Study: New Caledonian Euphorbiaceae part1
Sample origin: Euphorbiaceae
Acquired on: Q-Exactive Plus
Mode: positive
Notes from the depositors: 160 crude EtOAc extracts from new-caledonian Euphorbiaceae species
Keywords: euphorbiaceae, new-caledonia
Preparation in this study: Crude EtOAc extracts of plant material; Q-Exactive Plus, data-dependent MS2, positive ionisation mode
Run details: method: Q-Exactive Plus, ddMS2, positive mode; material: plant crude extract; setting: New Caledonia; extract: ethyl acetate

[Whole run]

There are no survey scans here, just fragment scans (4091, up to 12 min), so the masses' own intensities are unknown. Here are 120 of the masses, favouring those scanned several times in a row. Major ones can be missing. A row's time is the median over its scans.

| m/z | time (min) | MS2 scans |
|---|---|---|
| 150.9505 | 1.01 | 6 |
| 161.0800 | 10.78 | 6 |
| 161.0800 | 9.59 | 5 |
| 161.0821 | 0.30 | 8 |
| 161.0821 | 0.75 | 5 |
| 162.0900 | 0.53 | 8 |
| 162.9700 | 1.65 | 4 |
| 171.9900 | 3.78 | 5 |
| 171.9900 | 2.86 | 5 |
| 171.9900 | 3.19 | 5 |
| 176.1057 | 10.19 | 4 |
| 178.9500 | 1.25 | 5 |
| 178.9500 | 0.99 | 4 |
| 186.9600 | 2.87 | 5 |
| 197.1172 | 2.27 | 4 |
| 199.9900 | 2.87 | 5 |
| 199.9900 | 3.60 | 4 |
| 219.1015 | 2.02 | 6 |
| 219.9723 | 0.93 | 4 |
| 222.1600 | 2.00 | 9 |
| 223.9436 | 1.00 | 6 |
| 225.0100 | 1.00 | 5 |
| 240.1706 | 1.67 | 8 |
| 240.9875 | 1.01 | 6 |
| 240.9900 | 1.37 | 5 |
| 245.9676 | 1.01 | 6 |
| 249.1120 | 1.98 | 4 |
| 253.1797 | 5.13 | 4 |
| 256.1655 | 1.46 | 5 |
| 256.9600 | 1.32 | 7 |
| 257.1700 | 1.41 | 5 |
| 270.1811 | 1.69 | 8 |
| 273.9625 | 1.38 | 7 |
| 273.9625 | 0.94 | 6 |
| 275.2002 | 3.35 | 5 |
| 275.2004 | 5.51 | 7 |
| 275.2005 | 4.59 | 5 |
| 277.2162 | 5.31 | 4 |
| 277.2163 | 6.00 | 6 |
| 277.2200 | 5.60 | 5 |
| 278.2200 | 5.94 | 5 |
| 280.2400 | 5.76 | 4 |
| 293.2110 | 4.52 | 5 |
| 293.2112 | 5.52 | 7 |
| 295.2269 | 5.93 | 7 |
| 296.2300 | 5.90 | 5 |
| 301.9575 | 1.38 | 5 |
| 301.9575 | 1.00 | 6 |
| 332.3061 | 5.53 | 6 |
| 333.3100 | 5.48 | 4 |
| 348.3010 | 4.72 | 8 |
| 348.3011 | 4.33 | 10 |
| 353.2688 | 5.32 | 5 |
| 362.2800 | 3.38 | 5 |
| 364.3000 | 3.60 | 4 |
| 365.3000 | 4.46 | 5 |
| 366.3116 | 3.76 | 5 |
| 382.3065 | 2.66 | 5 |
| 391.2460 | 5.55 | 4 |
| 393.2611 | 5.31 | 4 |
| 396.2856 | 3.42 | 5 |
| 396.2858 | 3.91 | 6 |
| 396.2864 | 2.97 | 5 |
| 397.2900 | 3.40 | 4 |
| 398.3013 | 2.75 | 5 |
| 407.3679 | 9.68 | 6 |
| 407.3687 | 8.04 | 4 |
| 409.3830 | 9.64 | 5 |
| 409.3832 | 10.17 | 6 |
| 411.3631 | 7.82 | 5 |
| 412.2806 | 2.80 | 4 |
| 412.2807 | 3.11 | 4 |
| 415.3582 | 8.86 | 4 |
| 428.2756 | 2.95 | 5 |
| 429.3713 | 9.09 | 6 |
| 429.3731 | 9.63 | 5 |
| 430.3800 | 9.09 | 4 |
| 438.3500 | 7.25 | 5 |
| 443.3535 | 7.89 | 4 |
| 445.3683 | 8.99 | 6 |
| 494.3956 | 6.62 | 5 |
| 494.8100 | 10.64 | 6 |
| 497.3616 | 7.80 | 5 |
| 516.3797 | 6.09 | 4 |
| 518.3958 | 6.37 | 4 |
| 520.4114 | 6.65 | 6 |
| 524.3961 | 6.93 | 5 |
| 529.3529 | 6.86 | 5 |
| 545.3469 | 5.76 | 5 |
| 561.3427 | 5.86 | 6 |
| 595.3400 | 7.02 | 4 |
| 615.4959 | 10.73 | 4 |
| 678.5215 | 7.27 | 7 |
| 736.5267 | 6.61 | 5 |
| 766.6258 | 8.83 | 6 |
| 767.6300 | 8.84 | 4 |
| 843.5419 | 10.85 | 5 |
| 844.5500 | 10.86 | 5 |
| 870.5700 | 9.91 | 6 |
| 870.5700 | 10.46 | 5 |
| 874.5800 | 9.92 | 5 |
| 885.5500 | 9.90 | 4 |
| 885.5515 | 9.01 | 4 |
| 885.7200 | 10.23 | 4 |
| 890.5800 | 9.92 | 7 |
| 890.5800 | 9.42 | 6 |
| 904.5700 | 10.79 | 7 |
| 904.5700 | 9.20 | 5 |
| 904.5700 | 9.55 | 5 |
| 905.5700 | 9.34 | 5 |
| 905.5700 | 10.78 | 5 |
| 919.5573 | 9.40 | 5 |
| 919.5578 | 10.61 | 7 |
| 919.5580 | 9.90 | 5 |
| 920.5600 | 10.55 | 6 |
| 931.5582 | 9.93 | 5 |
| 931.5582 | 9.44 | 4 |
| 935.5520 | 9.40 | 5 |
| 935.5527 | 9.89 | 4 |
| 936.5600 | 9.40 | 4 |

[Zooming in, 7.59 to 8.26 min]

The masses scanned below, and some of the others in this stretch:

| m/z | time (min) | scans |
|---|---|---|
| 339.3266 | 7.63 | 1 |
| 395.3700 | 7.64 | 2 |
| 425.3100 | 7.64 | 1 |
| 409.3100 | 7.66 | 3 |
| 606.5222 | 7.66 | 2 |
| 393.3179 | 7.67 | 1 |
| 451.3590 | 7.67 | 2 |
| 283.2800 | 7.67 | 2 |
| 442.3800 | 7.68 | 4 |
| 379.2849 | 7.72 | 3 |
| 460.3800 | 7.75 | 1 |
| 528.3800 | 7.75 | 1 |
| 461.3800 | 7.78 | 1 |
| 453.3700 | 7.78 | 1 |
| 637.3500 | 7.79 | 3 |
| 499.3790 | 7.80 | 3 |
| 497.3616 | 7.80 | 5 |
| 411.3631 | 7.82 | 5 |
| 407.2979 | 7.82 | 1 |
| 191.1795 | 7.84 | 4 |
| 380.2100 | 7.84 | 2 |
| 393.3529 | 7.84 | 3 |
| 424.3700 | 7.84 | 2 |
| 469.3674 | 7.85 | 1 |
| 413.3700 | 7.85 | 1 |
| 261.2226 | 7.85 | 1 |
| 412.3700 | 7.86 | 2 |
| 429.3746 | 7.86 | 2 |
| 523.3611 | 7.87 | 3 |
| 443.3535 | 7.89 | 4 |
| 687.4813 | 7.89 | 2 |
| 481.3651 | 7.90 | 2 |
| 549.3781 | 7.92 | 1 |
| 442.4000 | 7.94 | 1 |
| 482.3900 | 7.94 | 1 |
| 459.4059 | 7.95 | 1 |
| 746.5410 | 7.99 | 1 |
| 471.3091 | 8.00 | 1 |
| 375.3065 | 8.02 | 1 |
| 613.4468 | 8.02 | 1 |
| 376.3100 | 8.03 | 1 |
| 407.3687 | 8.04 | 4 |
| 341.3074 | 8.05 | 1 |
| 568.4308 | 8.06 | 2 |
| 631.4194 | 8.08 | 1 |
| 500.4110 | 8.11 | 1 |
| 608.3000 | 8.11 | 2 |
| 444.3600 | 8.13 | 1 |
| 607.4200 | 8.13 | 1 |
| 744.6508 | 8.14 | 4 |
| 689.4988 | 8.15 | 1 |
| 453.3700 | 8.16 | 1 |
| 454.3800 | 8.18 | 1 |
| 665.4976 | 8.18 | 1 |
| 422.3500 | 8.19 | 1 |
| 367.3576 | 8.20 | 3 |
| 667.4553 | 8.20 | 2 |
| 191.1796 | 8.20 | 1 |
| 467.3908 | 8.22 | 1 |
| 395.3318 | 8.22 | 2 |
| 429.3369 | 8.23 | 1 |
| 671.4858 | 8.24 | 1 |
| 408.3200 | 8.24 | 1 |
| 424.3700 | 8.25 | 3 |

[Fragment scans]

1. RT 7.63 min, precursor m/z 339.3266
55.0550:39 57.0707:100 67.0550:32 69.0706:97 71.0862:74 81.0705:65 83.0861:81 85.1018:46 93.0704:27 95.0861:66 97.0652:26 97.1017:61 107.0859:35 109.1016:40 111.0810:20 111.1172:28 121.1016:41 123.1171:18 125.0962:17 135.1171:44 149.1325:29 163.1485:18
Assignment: FA 22:1, C22H42O2, [M+H]+ (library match).
Fragment ions: 163.1485: C12H19+; 149.1325: C11H17+; 125.0962: C8H13O+; 123.1171: C9H15+; 111.1172: C8H15+; 111.0810: C7H11O+; 109.1016: C8H13+; 107.0859: C8H11+; 97.1017: C7H13+; 97.0652: C6H9O+; 95.0861: C7H11+; 93.0704: C7H9+; 85.1018: C6H13+; 83.0861: C6H11+; 81.0705: C6H9+; 71.0862: C5H11+; 69.0706: C5H9+; 67.0550: C5H7+; 57.0707: C4H9+; 55.0550: C4H7+

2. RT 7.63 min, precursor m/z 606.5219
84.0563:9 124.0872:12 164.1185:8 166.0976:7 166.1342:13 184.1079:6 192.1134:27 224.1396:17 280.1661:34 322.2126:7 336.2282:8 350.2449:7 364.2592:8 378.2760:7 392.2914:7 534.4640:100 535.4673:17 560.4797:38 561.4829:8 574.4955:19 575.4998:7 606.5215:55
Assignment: Fragments with one fitting formula: 166.1342 C9H16N3+, 166.0976 C8H12N3O+, 164.1185 C9H14N3+, 124.0872 C6H10N3+.

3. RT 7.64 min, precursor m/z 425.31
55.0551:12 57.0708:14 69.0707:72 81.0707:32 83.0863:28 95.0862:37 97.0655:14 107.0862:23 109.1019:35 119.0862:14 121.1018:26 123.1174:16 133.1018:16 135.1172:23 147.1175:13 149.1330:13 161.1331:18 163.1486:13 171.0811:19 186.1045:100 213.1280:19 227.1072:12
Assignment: Fragments with one fitting formula: 163.1486 C12H19+, 161.1331 C12H17+, 149.1330 C11H17+, 147.1175 C11H15+, 123.1174 C9H15+, 119.0862 C9H11+, 109.1019 C8H13+, 107.0862 C8H11+, 97.0655 C6H9O+, 95.0862 C7H11+, 83.0863 C6H11+, 81.0707 C6H9+.

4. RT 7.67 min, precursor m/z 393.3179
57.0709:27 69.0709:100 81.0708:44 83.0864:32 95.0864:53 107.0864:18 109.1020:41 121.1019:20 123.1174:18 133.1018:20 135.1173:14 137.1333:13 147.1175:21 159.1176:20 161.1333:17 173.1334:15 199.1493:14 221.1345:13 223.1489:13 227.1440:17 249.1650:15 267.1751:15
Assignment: Fragments with one fitting formula: 173.1334 C13H17+, 161.1333 C12H17+, 159.1176 C12H15+, 147.1175 C11H15+, 137.1333 C10H17+, 123.1174 C9H15+, 109.1020 C8H13+, 107.0864 C8H11+, 95.0864 C7H11+, 83.0864 C6H11+.

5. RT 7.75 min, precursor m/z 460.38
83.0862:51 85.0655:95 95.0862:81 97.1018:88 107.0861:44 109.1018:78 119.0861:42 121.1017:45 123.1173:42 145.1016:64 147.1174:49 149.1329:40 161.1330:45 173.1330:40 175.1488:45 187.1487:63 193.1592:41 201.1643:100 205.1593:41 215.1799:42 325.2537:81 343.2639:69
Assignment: Fragments with one fitting formula: 173.1330 C13H17+, 161.1330 C12H17+, 149.1329 C11H17+, 147.1174 C11H15+, 145.1016 C11H13+, 123.1173 C9H15+, 119.0861 C9H11+, 109.1018 C8H13+, 107.0861 C8H11+, 97.1018 C7H13+, 95.0862 C7H11+, 85.0655 C5H9O+, 83.0862 C6H11+.

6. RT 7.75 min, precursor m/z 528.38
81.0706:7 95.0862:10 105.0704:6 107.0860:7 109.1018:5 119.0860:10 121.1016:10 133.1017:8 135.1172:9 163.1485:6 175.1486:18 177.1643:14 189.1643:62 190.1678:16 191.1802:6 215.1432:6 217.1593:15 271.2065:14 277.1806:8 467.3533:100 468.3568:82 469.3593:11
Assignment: Fragments with one fitting formula: 163.1485 C12H19+, 119.0860 C9H11+, 109.1018 C8H13+, 107.0860 C8H11+, 105.0704 C8H9+, 95.0862 C7H11+, 81.0706 C6H9+.

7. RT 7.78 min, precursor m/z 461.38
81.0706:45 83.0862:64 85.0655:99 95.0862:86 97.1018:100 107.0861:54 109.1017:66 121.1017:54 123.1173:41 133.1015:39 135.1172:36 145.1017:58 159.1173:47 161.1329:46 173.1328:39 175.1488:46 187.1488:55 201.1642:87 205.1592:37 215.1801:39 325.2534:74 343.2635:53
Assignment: Fragments with one fitting formula: 173.1328 C13H17+, 161.1329 C12H17+, 159.1173 C12H15+, 145.1017 C11H13+, 123.1173 C9H15+, 109.1017 C8H13+, 107.0861 C8H11+, 97.1018 C7H13+, 95.0862 C7H11+, 85.0655 C5H9O+, 83.0862 C6H11+, 81.0706 C6H9+.

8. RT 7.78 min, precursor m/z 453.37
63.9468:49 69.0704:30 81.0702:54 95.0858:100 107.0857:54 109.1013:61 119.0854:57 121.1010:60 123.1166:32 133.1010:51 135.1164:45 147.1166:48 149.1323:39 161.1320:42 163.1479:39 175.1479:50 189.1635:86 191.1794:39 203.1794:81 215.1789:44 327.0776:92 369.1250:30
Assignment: Fragments with one fitting formula: 163.1479 C12H19+, 161.1320 C12H17+, 149.1323 C11H17+, 147.1166 C11H15+, 123.1166 C9H15+, 119.0854 C9H11+, 109.1013 C8H13+, 107.0857 C8H11+, 95.0858 C7H11+, 81.0702 C6H9+, 69.0704 C5H9+.

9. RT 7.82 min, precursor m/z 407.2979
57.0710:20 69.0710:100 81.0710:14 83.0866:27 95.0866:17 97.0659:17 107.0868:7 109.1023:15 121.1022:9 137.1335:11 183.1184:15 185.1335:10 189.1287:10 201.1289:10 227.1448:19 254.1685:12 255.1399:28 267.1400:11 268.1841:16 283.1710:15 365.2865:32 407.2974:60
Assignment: Unassigned.

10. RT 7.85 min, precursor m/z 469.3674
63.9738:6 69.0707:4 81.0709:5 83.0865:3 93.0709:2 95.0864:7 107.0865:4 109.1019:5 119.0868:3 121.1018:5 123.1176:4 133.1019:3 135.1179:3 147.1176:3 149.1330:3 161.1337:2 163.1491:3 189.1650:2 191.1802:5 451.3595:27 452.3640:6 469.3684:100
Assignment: [M+H]+ of C31H48O3. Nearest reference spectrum methyl betulonate, C1CC2C3(C)CCC(=O)C(C)(C)C3CCC2(C)C2(C)CCC3(C(=O)OC)CCC(C(=C)C)C3C12; the fit is partial, so an isomer is as likely. Belongs to Prenol lipids.
Fragment ions: 469.3684: C31H49O3+ precursor; 451.3595: C31H47O2+ (H2O lost); 191.1802: C14H23+; 189.1650: C14H21+; 163.1491: C12H19+; 161.1337: C12H17+; 149.1330: C11H17+; 147.1176: C11H15+; 123.1176: C9H15+; 109.1019: C8H13+; 107.0865: C8H11+; 95.0864: C7H11+; 93.0709: C7H9+; 83.0865: C6H11+; 81.0709: C6H9+; 69.0707: C5H9+

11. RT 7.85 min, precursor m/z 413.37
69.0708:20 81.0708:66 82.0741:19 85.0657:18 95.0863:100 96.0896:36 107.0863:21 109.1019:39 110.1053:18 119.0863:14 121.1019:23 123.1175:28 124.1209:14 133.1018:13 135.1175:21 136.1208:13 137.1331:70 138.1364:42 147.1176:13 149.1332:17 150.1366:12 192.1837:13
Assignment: Fragments with one fitting formula: 149.1332 C11H17+, 147.1176 C11H15+, 137.1331 C10H17+, 123.1175 C9H15+, 119.0863 C9H11+, 109.1019 C8H13+, 107.0863 C8H11+, 95.0863 C7H11+, 85.0657 C5H9O+.

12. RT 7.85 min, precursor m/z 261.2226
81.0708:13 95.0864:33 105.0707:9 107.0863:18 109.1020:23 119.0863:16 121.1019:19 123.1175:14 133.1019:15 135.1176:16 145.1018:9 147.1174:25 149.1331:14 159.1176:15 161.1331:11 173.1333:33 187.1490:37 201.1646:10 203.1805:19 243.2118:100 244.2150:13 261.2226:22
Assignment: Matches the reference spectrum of FA 18:3: C18H30O2, ion [M+H-H2O]+.
Fragment ions: 261.2226: C18H29O+ precursor; 243.2118: C18H27+ (H2O lost); 203.1805: C15H23+ (C3H6O lost); 201.1646: C15H21+ (C3H8O lost); 187.1490: C14H19+ (C4H10O lost); 173.1333: C13H17+ (C5H12O lost); 161.1331: C12H17+; 159.1176: C12H15+; 149.1331: C11H17+; 147.1174: C11H15+; 145.1018: C11H13+; 123.1175: C9H15+; 119.0863: C9H11+; 109.1020: C8H13+; 107.0863: C8H11+; 105.0707: C8H9+; 95.0864: C7H11+; 81.0708: C6H9+

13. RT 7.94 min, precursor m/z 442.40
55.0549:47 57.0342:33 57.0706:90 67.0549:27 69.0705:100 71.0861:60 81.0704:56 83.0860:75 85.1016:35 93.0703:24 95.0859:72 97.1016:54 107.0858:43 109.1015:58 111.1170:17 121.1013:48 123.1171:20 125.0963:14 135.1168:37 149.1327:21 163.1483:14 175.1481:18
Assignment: Fragments with one fitting formula: 163.1483 C12H19+, 149.1327 C11H17+, 125.0963 C8H13O+, 123.1171 C9H15+, 111.1170 C8H15+, 109.1015 C8H13+, 107.0858 C8H11+, 97.1016 C7H13+, 95.0859 C7H11+, 93.0703 C7H9+, 85.1016 C6H13+, 83.0860 C6H11+, 81.0704 C6H9+, 71.0861 C5H11+, 69.0705 C5H9+, 67.0549 C5H7+, 57.0706 C4H9+, 57.0342 C3H5O+, 55.0549 C4H7+.

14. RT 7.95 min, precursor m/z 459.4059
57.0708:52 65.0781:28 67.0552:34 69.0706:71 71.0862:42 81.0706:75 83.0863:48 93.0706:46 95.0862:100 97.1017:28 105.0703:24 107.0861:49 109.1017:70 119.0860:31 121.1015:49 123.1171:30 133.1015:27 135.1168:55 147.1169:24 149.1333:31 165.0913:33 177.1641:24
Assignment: Fragments with one fitting formula: 149.1333 C11H17+, 147.1169 C11H15+, 123.1171 C9H15+, 119.0860 C9H11+, 109.1017 C8H13+, 107.0861 C8H11+, 105.0703 C8H9+, 97.1017 C7H13+, 95.0862 C7H11+, 93.0706 C7H9+, 83.0863 C6H11+, 81.0706 C6H9+, 71.0862 C5H11+, 69.0706 C5H9+.

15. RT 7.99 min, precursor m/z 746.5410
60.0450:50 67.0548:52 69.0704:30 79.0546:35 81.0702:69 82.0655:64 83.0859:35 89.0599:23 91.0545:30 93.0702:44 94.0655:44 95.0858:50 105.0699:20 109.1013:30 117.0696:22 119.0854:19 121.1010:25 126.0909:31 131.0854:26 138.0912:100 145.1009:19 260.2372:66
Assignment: Fragments with one fitting formula: 145.1009 C11H13+, 131.0854 C10H11+, 119.0854 C9H11+, 117.0696 C9H9+, 109.1013 C8H13+, 105.0699 C8H9+, 95.0858 C7H11+, 94.0655 C6H8N+, 93.0702 C7H9+, 91.0545 C7H7+, 89.0599 C4H9O2+, 83.0859 C6H11+, 82.0655 C5H8N+, 81.0702 C6H9+, 79.0546 C6H7+, 69.0704 C5H9+, 67.0548 C5H7+, 60.0450 C2H6NO+.

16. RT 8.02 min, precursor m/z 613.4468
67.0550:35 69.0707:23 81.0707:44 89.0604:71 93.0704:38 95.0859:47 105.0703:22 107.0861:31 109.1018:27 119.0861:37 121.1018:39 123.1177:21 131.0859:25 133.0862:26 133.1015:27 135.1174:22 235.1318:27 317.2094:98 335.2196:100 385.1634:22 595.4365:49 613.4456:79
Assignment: Fragments with one fitting formula: 131.0859 C10H11+, 123.1177 C9H15+, 119.0861 C9H11+, 109.1018 C8H13+, 107.0861 C8H11+, 105.0703 C8H9+, 95.0859 C7H11+, 93.0704 C7H9+, 89.0604 C4H9O2+, 81.0707 C6H9+, 69.0707 C5H9+, 67.0550 C5H7+.

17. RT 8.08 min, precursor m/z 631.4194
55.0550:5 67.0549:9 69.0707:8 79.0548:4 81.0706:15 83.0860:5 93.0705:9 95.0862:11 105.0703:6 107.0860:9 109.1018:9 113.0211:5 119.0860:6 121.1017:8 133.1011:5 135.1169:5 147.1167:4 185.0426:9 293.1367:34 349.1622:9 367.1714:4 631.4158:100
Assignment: Fragments with one fitting formula: 147.1167 C11H15+, 119.0860 C9H11+, 109.1018 C8H13+, 107.0860 C8H11+, 105.0703 C8H9+, 95.0862 C7H11+, 93.0705 C7H9+, 83.0860 C6H11+, 81.0706 C6H9+, 79.0548 C6H7+, 69.0707 C5H9+, 67.0549 C5H7+, 55.0550 C4H7+.

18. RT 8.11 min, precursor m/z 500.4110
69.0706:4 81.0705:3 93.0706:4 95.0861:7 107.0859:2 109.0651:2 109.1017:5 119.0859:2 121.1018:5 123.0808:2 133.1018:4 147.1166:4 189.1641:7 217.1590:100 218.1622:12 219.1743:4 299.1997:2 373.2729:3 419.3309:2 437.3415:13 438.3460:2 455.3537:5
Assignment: Fragments with one fitting formula: 109.1017 C8H13+, 95.0861 C7H11+.

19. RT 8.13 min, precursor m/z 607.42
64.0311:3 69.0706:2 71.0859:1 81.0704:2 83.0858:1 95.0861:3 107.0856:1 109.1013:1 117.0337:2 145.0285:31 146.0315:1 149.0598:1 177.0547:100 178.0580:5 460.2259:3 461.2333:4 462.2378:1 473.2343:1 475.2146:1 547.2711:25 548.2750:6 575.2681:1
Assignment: Unassigned.

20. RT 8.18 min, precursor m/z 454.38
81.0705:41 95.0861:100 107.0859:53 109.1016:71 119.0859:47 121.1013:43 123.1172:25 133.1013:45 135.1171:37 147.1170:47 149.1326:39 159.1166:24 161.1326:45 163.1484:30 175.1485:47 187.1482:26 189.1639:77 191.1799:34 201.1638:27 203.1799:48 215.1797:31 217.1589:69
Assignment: Fragments with one fitting formula: 163.1484 C12H19+, 161.1326 C12H17+, 159.1166 C12H15+, 149.1326 C11H17+, 147.1170 C11H15+, 123.1172 C9H15+, 119.0859 C9H11+, 109.1016 C8H13+, 107.0859 C8H11+, 95.0861 C7H11+, 81.0705 C6H9+.

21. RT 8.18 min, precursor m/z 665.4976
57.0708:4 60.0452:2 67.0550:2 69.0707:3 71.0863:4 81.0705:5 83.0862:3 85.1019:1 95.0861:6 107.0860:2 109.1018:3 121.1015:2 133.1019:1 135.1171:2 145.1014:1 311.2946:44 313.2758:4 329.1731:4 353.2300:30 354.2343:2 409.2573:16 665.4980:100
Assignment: Fragments with one fitting formula: 109.1018 C8H13+, 95.0861 C7H11+, 83.0862 C6H11+, 81.0705 C6H9+, 71.0863 C5H11+, 69.0707 C5H9+.

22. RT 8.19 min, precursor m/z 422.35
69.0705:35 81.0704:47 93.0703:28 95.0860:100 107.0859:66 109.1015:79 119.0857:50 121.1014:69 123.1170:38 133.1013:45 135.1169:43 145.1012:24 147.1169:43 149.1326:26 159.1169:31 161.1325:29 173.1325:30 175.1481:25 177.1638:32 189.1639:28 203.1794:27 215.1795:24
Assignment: Fragments with one fitting formula: 173.1325 C13H17+, 161.1325 C12H17+, 159.1169 C12H15+, 149.1326 C11H17+, 147.1169 C11H15+, 145.1012 C11H13+, 123.1170 C9H15+, 119.0857 C9H11+, 109.1015 C8H13+, 107.0859 C8H11+, 95.0860 C7H11+, 93.0703 C7H9+, 81.0704 C6H9+, 69.0705 C5H9+.

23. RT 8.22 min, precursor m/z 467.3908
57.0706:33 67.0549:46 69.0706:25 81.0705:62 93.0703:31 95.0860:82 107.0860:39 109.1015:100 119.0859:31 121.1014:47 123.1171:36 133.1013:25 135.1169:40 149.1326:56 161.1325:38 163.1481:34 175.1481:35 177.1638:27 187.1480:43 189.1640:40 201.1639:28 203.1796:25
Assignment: C32H52O3, seen as [M+H-H2O]+. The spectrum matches 4,5,9,9,13,20,20-heptamethyl-24-oxahexacyclo[17.3.2.0<1,18>.0<4,17>.0<5,14>.0< 8,13>]tetracos-10-yl acetate, CC(=O)OC1CCC2(C)C(CCC3(C)C2CCC2C4C5OCC4(CCC5(C)C)CCC23C)C1(C)C (MSI level 2). Belongs to Lipids and lipid-like molecules / Prenol lipids.
Fragment ions: 203.1796: C15H23+; 201.1639: C15H21+; 189.1640: C14H21+; 187.1480: C14H19+; 177.1638: C13H21+; 175.1481: C13H19+; 163.1481: C12H19+; 161.1325: C12H17+; 149.1326: C11H17+; 123.1171: C9H15+; 119.0859: C9H11+; 109.1015: C8H13+; 107.0860: C8H11+; 95.0860: C7H11+; 93.0703: C7H9+; 81.0705: C6H9+; 69.0706: C5H9+; 67.0549: C5H7+; 57.0706: C4H9+

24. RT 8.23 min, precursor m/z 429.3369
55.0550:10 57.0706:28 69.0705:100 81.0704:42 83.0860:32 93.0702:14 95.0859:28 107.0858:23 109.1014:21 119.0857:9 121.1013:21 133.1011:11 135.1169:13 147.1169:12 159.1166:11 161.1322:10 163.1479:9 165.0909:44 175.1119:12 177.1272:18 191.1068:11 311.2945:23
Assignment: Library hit: Ergosterol peroxide; C28H44O3; [M+H]+; CC(C)C(C)C=CC(C)C1CCC2C1(C)CCC1C23C=CC2(CC(O)CCC12C)OO3. Isomers are not excluded. (Steroids and steroid derivatives).
Fragment ions: 311.2945: C20H39O2+; 191.1068: C12H15O2+; 175.1119: C12H15O+; 163.1479: C12H19+; 161.1322: C12H17+; 159.1166: C12H15+; 147.1169: C11H15+; 119.0857: C9H11+; 109.1014: C8H13+; 107.0858: C8H11+; 95.0859: C7H11+; 93.0702: C7H9+; 83.0860: C6H11+; 81.0704: C6H9+; 69.0705: C5H9+; 57.0706: C4H9+; 55.0550: C4H7+

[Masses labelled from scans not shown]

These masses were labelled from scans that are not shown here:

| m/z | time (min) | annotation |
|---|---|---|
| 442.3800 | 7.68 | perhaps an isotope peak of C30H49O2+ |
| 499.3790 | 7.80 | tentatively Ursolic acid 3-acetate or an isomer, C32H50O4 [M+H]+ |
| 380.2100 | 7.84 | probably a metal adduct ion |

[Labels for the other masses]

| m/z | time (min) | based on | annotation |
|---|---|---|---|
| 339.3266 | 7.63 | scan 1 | putatively FA 22:1, C22H42O2 [M+H]+ |
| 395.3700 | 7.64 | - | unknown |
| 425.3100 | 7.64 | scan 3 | unknown |
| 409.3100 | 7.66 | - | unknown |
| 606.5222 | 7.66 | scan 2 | unknown |
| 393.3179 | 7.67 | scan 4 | unknown |
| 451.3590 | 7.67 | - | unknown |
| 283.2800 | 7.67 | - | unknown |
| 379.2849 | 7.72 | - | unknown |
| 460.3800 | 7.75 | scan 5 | unknown |
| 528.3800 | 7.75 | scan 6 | unknown |
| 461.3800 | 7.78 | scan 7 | unknown |
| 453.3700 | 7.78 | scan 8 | unknown |
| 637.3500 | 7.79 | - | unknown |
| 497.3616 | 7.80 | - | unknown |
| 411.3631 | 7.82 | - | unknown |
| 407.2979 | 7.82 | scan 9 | unknown |
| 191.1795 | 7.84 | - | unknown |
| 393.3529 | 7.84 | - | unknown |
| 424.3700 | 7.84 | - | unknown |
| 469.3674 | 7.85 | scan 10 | tentatively methyl betulonate or an isomer, C31H48O3 [M+H]+ |
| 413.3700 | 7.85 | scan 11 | unknown |
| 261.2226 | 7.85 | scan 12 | putatively FA 18:3, C18H30O2 [M+H-H2O]+ |
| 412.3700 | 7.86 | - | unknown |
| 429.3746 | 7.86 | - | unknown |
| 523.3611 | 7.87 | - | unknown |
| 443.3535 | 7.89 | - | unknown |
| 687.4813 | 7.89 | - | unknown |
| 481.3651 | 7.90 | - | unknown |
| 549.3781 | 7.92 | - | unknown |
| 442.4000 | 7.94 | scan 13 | unknown |
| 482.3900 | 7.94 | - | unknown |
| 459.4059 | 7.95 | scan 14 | unknown |
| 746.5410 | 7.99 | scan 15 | unknown |
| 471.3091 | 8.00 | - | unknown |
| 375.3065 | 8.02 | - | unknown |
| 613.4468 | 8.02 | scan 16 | unknown |
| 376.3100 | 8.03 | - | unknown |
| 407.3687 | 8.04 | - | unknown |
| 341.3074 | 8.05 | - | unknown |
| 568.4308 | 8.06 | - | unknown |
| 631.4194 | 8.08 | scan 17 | unknown |
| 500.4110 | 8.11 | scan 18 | unknown |
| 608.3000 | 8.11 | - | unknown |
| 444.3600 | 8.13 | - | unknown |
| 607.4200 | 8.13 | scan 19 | unknown |
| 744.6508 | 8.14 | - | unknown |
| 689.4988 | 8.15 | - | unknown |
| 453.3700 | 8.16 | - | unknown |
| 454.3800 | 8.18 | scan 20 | unknown |
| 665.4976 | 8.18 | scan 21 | unknown |
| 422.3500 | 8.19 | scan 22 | unknown |
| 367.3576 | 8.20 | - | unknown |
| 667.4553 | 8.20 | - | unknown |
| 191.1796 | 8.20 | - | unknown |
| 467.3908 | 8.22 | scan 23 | putatively 4,5,9,9,13,20,20-heptamethyl-24-oxahexacyclo[17.3.2.0<1,18>.0<4,17>.0<5,14>.0< 8,13>]tetracos-10-yl acetate, C32H52O3 [M+H-H2O]+ |
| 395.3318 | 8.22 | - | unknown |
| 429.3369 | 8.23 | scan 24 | putatively Ergosterol peroxide, C28H44O3 [M+H]+ |
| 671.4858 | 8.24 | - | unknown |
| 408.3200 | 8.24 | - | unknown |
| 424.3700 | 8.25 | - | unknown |